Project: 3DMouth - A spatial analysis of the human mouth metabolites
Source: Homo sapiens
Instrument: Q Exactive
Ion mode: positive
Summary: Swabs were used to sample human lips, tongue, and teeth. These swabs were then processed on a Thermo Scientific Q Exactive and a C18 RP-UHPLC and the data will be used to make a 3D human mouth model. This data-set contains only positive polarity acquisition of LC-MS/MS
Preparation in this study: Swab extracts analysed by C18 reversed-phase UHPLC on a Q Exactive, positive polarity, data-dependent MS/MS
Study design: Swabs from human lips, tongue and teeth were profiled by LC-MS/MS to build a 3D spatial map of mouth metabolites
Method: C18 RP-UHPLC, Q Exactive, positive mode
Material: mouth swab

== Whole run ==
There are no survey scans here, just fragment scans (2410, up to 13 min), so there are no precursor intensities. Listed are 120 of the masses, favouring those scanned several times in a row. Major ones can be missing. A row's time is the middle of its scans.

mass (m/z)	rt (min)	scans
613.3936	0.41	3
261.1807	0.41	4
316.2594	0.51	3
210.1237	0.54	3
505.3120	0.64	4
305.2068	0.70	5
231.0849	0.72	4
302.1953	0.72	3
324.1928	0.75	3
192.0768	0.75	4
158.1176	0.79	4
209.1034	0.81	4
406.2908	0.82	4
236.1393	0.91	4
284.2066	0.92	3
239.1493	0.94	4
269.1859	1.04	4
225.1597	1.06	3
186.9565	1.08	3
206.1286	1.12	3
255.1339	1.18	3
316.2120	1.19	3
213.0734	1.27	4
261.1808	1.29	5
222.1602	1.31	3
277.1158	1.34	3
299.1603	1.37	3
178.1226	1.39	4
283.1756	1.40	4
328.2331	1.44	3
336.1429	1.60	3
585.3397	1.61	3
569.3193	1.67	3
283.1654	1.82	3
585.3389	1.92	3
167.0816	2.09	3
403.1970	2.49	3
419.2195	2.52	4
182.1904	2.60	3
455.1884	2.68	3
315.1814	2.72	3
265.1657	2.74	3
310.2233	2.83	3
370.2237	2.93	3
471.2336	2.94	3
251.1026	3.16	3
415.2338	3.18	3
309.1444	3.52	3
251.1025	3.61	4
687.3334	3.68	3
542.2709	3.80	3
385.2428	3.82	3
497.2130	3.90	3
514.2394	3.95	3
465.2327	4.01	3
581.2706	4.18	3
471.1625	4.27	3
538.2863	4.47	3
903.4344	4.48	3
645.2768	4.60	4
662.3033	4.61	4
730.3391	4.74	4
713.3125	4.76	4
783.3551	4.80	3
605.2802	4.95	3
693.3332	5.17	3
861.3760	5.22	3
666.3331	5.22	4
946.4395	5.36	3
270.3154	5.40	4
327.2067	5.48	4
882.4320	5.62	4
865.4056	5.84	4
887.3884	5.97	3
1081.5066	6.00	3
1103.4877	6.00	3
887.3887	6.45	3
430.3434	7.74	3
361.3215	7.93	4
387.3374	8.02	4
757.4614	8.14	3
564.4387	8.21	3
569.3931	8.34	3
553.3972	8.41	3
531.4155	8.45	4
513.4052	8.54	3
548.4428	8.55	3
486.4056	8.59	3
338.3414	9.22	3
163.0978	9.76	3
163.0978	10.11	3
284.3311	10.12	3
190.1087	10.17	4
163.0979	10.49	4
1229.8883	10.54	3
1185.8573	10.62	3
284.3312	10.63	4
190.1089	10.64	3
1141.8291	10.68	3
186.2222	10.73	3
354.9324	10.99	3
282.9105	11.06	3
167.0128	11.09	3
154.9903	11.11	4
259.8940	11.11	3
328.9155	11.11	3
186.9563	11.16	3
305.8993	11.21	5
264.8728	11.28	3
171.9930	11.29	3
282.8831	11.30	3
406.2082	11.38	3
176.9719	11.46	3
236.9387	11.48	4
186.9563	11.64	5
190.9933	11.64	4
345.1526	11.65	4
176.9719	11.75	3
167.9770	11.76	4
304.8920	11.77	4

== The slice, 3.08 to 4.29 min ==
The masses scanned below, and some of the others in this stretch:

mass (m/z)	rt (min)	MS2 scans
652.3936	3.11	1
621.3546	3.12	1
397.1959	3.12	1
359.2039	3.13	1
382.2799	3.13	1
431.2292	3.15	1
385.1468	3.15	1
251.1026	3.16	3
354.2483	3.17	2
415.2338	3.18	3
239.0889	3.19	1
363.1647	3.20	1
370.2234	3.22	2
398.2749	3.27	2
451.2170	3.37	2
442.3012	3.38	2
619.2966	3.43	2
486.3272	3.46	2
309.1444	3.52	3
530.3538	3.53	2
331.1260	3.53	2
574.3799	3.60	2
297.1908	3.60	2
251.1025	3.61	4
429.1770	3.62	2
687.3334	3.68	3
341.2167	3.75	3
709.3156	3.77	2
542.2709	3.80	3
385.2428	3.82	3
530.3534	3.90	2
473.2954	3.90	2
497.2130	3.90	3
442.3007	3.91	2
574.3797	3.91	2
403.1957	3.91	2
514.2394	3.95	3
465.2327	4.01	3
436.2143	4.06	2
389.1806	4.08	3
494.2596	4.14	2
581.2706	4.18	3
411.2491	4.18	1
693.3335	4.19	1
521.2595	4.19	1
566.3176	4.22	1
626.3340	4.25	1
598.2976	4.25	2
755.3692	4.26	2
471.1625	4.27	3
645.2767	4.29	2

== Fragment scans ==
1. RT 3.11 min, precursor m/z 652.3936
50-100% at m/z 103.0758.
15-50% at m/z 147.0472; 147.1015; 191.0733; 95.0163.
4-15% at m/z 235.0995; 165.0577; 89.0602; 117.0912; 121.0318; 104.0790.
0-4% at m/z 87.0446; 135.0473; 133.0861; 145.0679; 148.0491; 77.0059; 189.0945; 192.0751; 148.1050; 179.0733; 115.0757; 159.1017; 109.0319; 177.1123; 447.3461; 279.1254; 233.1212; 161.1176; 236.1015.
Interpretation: Ion formula probably C28H62NO13S+. Confidence 0.53.
Assigned peaks:
89.0602 C4H9O2+
95.0163 C2H7O2S+
103.0758 C5H11O2+
117.0912 C6H13O2+
121.0318 C4H9O2S+
147.0472 C6H11O2S+
147.1015 C7H15O3+
165.0577 C6H13O3S+
191.0733 C8H15O3S+

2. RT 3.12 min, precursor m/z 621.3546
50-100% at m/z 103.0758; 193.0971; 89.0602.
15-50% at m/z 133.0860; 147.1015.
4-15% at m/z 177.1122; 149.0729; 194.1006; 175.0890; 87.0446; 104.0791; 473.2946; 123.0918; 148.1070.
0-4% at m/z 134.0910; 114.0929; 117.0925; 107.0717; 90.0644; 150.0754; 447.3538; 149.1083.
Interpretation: Fragments with one fitting formula: 89.0602 C4H9O2+, 87.0446 C4H7O2+. Often a marker: 89.0602 (polyethylene glycol unit); isomers are possible.

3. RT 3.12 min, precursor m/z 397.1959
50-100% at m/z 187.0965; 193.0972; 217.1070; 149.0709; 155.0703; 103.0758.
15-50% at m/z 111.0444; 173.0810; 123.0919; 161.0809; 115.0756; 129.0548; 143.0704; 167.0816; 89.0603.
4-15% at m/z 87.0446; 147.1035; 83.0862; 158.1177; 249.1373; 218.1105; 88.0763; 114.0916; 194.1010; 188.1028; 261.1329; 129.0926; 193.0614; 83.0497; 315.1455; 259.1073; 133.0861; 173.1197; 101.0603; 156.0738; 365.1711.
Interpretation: Ranked ion formulas (unconfirmed): C19H29N2O7+, score 0.11. Fragments with one fitting formula: 89.0603 C4H9O2+, 88.0763 C4H10NO+, 87.0446 C4H7O2+, 83.0862 C6H11+. Often a marker: 89.0603 (polyethylene glycol unit); isomers are possible.

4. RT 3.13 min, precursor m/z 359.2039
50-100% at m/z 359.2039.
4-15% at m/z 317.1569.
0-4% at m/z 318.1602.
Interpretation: Ion C16H32NaO7+, likely [M+Na]+ of C16H32O7; structure open. A better scan would help confirm this. Confidence 0.75.
Chance of each structure for C16H32O7 [M+Na]+:
0.20 C=CCOCCOCCOCCOCCOCCOCCOC
0.80 other
Assigned peaks:
317.1569 C13H26NaO7+ (loss of C3H6)
359.2039 precursor

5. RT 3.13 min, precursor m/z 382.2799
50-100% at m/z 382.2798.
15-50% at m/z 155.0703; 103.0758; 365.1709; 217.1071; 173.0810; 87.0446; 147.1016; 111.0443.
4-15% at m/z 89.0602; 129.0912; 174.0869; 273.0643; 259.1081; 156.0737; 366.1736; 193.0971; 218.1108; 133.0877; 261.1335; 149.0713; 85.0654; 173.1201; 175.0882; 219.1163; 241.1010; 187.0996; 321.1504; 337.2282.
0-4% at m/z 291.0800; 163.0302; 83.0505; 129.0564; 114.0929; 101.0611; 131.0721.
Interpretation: Fragments with one fitting formula: 89.0602 C4H9O2+, 87.0446 C4H7O2+. Often a marker: 89.0602 (polyethylene glycol unit); isomers are possible.

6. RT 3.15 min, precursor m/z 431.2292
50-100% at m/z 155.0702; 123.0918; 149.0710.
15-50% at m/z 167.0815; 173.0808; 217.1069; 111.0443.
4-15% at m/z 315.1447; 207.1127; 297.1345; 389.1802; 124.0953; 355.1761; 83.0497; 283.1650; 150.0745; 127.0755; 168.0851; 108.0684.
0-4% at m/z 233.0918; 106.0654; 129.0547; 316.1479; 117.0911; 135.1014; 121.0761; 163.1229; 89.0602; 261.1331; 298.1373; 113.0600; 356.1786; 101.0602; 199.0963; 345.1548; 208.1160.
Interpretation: Ranked ion formulas (unconfirmed): C22H31N4O5+, score 0.15.

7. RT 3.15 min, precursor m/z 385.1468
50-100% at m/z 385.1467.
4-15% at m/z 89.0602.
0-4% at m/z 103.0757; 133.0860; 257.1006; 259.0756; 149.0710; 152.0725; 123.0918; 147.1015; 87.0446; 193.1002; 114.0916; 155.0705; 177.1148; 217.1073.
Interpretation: Ion C16H26NaO9+, likely [M+Na]+ of C16H26O9; structure open. Another ion of the same compound would help confirm this. Confidence 0.71.
Assigned peaks:
87.0446 C4H7O2+
89.0602 C4H9O2+
103.0757 C5H11O2+
133.0860 C6H13O3+
147.1015 C7H15O3+
385.1467 precursor

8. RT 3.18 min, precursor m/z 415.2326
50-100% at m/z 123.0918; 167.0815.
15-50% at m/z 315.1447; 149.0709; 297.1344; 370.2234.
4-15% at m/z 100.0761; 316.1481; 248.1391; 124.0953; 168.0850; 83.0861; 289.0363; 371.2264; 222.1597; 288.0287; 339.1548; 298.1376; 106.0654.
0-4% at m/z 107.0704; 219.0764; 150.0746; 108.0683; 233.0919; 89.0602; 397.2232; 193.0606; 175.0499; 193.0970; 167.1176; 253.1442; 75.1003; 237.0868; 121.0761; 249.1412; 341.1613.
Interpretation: Ion formula probably C22H31N4O4+. Confidence 0.78.
Assigned peaks:
83.0861 C6H11+
100.0761 C5H10NO+
106.0654 C7H8N+
123.0918 C7H11N2+
149.0709 C8H9N2O+
167.0815 C8H11N2O2+
222.1597 C12H20N3O+ (loss of C10H11NO3)
248.1391 C13H18N3O2+ (loss of C9H13NO2)
297.1344 C16H17N4O2+ (loss of C6H14O2)
315.1447 C16H19N4O3+ (loss of C6H12O)

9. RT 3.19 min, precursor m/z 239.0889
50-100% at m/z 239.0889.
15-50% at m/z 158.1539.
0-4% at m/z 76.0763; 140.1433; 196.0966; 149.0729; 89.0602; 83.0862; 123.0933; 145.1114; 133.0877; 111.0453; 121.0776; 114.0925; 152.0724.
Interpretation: Ion formula C10H16NaO5+; adduct and structure open. Another ion of the same compound would help confirm this.

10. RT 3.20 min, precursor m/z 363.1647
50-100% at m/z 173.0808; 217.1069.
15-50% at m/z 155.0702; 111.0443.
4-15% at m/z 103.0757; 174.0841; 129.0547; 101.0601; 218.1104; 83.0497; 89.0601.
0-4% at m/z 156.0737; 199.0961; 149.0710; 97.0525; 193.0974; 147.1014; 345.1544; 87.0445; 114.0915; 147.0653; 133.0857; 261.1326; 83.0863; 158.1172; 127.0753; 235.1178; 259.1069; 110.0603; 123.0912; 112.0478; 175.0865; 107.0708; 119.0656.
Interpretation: Comes out with scan 7, and the two masses fit one molecule, C16H26O9, as [M+Na]+ there and [M+H]+ here. [M+H]+ of C16H26O9; best candidate, uncertain: O=C(O)CCCCC(=O)OCCOCCOC(=O)CCCCC(=O)O. Confidence 0.57. Class: Carboxylic acids and derivatives.
Chance of each structure for C16H26O9 [M+H]+:
0.57 O=C(O)CCCCC(=O)OCCOCCOC(=O)CCCCC(=O)O
0.43 other
Assigned peaks:
83.0497 C5H7O+
89.0601 C4H9O2+
101.0601 C5H9O2+
103.0757 C5H11O2+
111.0443 C6H7O2+
129.0547 C6H9O3+
217.1069 C10H17O5+ (loss of C6H10O4)

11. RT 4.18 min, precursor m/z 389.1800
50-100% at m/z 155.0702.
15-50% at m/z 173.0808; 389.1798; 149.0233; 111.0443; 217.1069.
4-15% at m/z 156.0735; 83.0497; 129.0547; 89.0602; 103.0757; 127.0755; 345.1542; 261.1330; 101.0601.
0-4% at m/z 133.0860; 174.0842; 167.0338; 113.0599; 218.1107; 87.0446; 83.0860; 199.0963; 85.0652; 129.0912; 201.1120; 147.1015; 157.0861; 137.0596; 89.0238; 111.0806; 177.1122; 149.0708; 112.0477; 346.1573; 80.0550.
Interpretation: Ion formula probably C18H29O9+. May be an in-source fragment. Confidence 0.85.
Assigned peaks:
83.0497 C5H7O+
89.0602 C4H9O2+
101.0601 C5H9O2+
103.0757 C5H11O2+
111.0443 C6H7O2+
127.0755 C7H11O2+
129.0547 C6H9O3+
149.0233 C8H5O3+
217.1069 C10H17O5+ (loss of C8H12O4)
261.1330 C12H21O6+ (loss of C6H8O3)
345.1542 C16H25O8+ (loss of C2H4O)
389.1798 precursor

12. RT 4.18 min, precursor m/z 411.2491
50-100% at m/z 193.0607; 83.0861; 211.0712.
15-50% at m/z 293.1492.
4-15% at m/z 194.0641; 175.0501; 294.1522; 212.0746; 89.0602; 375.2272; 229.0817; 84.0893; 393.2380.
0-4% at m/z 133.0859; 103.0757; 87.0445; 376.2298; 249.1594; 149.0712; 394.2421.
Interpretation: Ranked ion formulas (unconfirmed): C21H35N2O6+, score 0.71. If right, neutral C21H34N2O6, [M+H]+. If C21H35N2O6+: assigned ions: 393.2380 C21H33N2O5+, 375.2272 C21H31N2O4+, 293.1492 C15H21N2O4+, 229.0817 C9H13N2O5+, 211.0712 C9H11N2O4+, 193.0607 C9H9N2O3+, 175.0501 C9H7N2O2+, 83.0861 C6H11+.

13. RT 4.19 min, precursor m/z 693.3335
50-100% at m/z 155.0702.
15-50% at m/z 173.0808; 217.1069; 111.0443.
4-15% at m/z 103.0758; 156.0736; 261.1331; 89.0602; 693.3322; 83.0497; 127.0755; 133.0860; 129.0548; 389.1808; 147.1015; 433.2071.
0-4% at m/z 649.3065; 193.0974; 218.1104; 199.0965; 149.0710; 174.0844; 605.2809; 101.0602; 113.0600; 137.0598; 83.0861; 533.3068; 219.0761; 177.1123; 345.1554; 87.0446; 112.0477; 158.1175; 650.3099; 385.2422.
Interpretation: Ion C32H53O16+, likely [M+H]+ of C32H52O16; structure open. Confidence 0.76.
Assigned peaks:
83.0497 C5H7O+
89.0602 C4H9O2+
103.0758 C5H11O2+
111.0443 C6H7O2+
127.0755 C7H11O2+
129.0548 C6H9O3+
133.0860 C6H13O3+
147.1015 C7H15O3+
217.1069 C10H17O5+
261.1331 C12H21O6+
389.1808 C18H29O9+
433.2071 C20H33O10+
693.3322 precursor

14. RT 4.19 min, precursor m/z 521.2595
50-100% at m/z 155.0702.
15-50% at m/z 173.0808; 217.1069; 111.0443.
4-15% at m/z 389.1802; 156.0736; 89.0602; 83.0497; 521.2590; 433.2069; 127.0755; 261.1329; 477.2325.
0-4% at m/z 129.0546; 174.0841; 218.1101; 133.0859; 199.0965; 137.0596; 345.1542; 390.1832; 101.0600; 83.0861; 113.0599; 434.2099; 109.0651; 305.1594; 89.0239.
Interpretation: Ion C24H41O12+, likely [M+H]+ of C24H40O12; structure open. Confidence 0.77. Class: Carboxylic acids and derivatives.
Assigned peaks:
83.0497 C5H7O+
89.0602 C4H9O2+
111.0443 C6H7O2+
127.0755 C7H11O2+
217.1069 C10H17O5+
261.1329 C12H21O6+
389.1802 C18H29O9+ (loss of C6H12O3)
433.2069 C20H33O10+ (loss of C4H8O2)
477.2325 C22H37O11+ (loss of C2H4O)
521.2590 precursor

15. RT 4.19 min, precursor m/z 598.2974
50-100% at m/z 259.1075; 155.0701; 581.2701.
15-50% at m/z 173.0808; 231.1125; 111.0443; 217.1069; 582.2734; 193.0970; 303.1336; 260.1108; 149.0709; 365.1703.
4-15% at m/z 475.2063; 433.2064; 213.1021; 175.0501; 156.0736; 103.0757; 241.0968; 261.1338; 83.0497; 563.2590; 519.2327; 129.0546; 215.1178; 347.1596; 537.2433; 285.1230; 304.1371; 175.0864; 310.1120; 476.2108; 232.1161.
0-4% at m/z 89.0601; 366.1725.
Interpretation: Ion formula probably C28H44N3O11+. Confidence 0.67.
Assigned peaks:
83.0497 C5H7O+
103.0757 C5H11O2+
111.0443 C6H7O2+
129.0546 C6H9O3+
149.0709 C8H9N2O+
175.0501 C9H7N2O2+
193.0970 C10H13N2O2+
213.1021 C13H13N2O+
215.1178 C13H15N2O+
217.1069 C10H17O5+
231.1125 C13H15N2O2+
241.0968 C14H13N2O2+
259.1075 C14H15N2O3+
261.1338 C12H21O6+
285.1230 C16H17N2O3+
303.1336 C16H19N2O4+
365.1703 C18H25N2O6+
519.2327 C26H35N2O9+
537.2433 C26H37N2O10+ (loss of C2H7NO)
563.2590 C28H39N2O10+ (loss of H2O + NH3)
581.2701 C28H41N2O11+ (loss of NH3)

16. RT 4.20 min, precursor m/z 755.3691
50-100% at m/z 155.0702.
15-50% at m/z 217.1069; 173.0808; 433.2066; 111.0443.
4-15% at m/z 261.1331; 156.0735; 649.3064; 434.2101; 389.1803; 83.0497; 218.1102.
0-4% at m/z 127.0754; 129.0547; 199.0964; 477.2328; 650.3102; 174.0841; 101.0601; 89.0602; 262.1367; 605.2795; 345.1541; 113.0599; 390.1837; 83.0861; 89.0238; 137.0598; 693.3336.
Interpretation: Ion C34H59O18+, likely [M+H]+ of C34H58O18; structure open. Confidence 0.72.
Assigned peaks:
83.0497 C5H7O+
111.0443 C6H7O2+
217.1069 C10H17O5+
261.1331 C12H21O6+
433.2066 C20H33O10+
649.3064 C30H49O15+ (loss of C4H10O3)

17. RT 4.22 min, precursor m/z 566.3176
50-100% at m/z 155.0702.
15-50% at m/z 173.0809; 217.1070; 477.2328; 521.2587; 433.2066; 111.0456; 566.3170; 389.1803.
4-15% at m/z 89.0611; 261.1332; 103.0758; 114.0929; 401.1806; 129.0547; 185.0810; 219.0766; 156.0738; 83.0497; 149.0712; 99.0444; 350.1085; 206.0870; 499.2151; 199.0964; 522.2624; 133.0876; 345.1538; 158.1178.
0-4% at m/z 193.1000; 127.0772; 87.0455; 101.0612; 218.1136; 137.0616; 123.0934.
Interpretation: Precursor loses C2H7N to 521.2587. Fragments with one fitting formula: 89.0611 C4H9O2+.

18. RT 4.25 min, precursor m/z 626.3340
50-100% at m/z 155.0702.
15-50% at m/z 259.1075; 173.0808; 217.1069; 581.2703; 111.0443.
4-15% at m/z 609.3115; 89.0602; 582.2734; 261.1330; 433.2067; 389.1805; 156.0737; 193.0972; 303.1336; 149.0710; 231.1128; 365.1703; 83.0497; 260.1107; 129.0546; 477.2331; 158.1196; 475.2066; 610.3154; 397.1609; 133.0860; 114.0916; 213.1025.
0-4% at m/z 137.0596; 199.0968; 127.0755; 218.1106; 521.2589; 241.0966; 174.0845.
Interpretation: Ranked ion formulas (unconfirmed): C35H48NO9+, score 0.34. Precursor loses NH3 to 609.3115. Fragments with one fitting formula: 158.1196 C8H16NO2+, 89.0602 C4H9O2+.

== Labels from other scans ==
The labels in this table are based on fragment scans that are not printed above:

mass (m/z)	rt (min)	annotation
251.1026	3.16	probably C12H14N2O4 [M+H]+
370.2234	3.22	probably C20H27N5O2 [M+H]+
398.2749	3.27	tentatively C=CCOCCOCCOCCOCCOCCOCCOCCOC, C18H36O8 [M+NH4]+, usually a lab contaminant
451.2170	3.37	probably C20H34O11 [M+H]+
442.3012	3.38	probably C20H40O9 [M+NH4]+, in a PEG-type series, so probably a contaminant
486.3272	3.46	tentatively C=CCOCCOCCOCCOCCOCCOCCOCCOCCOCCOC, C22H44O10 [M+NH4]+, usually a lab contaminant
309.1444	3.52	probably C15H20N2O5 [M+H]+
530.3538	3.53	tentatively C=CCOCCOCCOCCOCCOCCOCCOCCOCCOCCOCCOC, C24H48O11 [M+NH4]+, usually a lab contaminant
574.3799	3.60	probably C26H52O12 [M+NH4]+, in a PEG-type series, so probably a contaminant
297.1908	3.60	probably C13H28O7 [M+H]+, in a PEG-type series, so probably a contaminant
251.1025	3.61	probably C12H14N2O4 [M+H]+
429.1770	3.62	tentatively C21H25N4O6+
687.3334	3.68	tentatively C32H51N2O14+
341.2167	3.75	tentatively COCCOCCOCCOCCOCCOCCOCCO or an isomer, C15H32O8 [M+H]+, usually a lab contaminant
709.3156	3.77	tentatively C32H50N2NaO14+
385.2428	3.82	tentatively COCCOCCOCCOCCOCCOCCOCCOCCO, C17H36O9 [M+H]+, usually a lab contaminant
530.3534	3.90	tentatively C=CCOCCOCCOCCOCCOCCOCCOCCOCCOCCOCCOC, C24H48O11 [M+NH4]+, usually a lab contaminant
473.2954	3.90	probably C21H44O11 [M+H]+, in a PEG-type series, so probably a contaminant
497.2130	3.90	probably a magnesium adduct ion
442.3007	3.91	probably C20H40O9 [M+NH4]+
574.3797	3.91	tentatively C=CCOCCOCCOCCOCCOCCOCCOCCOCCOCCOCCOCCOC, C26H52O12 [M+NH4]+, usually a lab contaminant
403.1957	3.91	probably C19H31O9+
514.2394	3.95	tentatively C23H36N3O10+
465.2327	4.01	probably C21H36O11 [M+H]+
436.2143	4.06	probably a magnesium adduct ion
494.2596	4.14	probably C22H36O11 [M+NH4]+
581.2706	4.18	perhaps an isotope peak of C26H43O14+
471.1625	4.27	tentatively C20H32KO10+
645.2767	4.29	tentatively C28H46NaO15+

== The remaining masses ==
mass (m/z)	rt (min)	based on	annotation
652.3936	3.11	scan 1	tentatively C28H62NO13S+, in a PEG-type series, so probably a contaminant
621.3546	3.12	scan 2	unknown
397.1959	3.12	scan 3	unknown
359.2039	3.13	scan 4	probably C16H32O7 [M+Na]+
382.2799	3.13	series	likely an ethoxylated polymer, in a series 44.026 Da apart in neutral mass
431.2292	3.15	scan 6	unknown
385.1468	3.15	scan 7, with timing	probably [M+Na]+ of the molecule that gives 363.1647 (tentatively O=C(O)CCCCC(=O)OCCOCCOC(=O)CCCCC(=O)O), usually a lab contaminant
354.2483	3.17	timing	probably [M+NH4]+ of the molecule that gives 359.2039 (C16H32O7)
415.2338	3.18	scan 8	tentatively C22H31N4O4+
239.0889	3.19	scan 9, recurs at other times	probably C10H16NaO5+ (perhaps background, or a peak's tail)
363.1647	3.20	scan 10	tentatively O=C(O)CCCCC(=O)OCCOCCOC(=O)CCCCC(=O)O, C16H26O9 [M+H]+, usually a lab contaminant
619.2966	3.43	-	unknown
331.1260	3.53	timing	probably [M+Na]+ of the molecule that gives 309.1444 (C15H20N2O5)
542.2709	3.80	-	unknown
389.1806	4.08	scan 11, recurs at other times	tentatively C18H29O9+ (perhaps background, or a peak's tail)
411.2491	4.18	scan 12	unknown
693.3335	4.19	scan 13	probably C32H52O16 [M+H]+
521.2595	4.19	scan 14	probably C24H40O12 [M+H]+
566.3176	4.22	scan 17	unknown
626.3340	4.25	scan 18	unknown
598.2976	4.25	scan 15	tentatively C28H44N3O11+
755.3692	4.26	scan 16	probably C34H58O18 [M+H]+

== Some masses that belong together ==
- At 3.13 min, 2 masses probably come from one molecule, C16H32O7: 359.2039 [M+Na]+ and 354.2483 [M+NH4]+.
- At 3.20 min, 2 masses probably come from one molecule, tentatively O=C(O)CCCCC(=O)OCCOCCOC(=O)CCCCC(=O)O (C16H26O9), usually a lab contaminant: 363.1647 [M+H]+ and 385.1468 [M+Na]+.
- At 3.52 min, 2 masses probably come from one molecule, C15H20N2O5: 309.1444 [M+H]+ and 331.1260 [M+Na]+.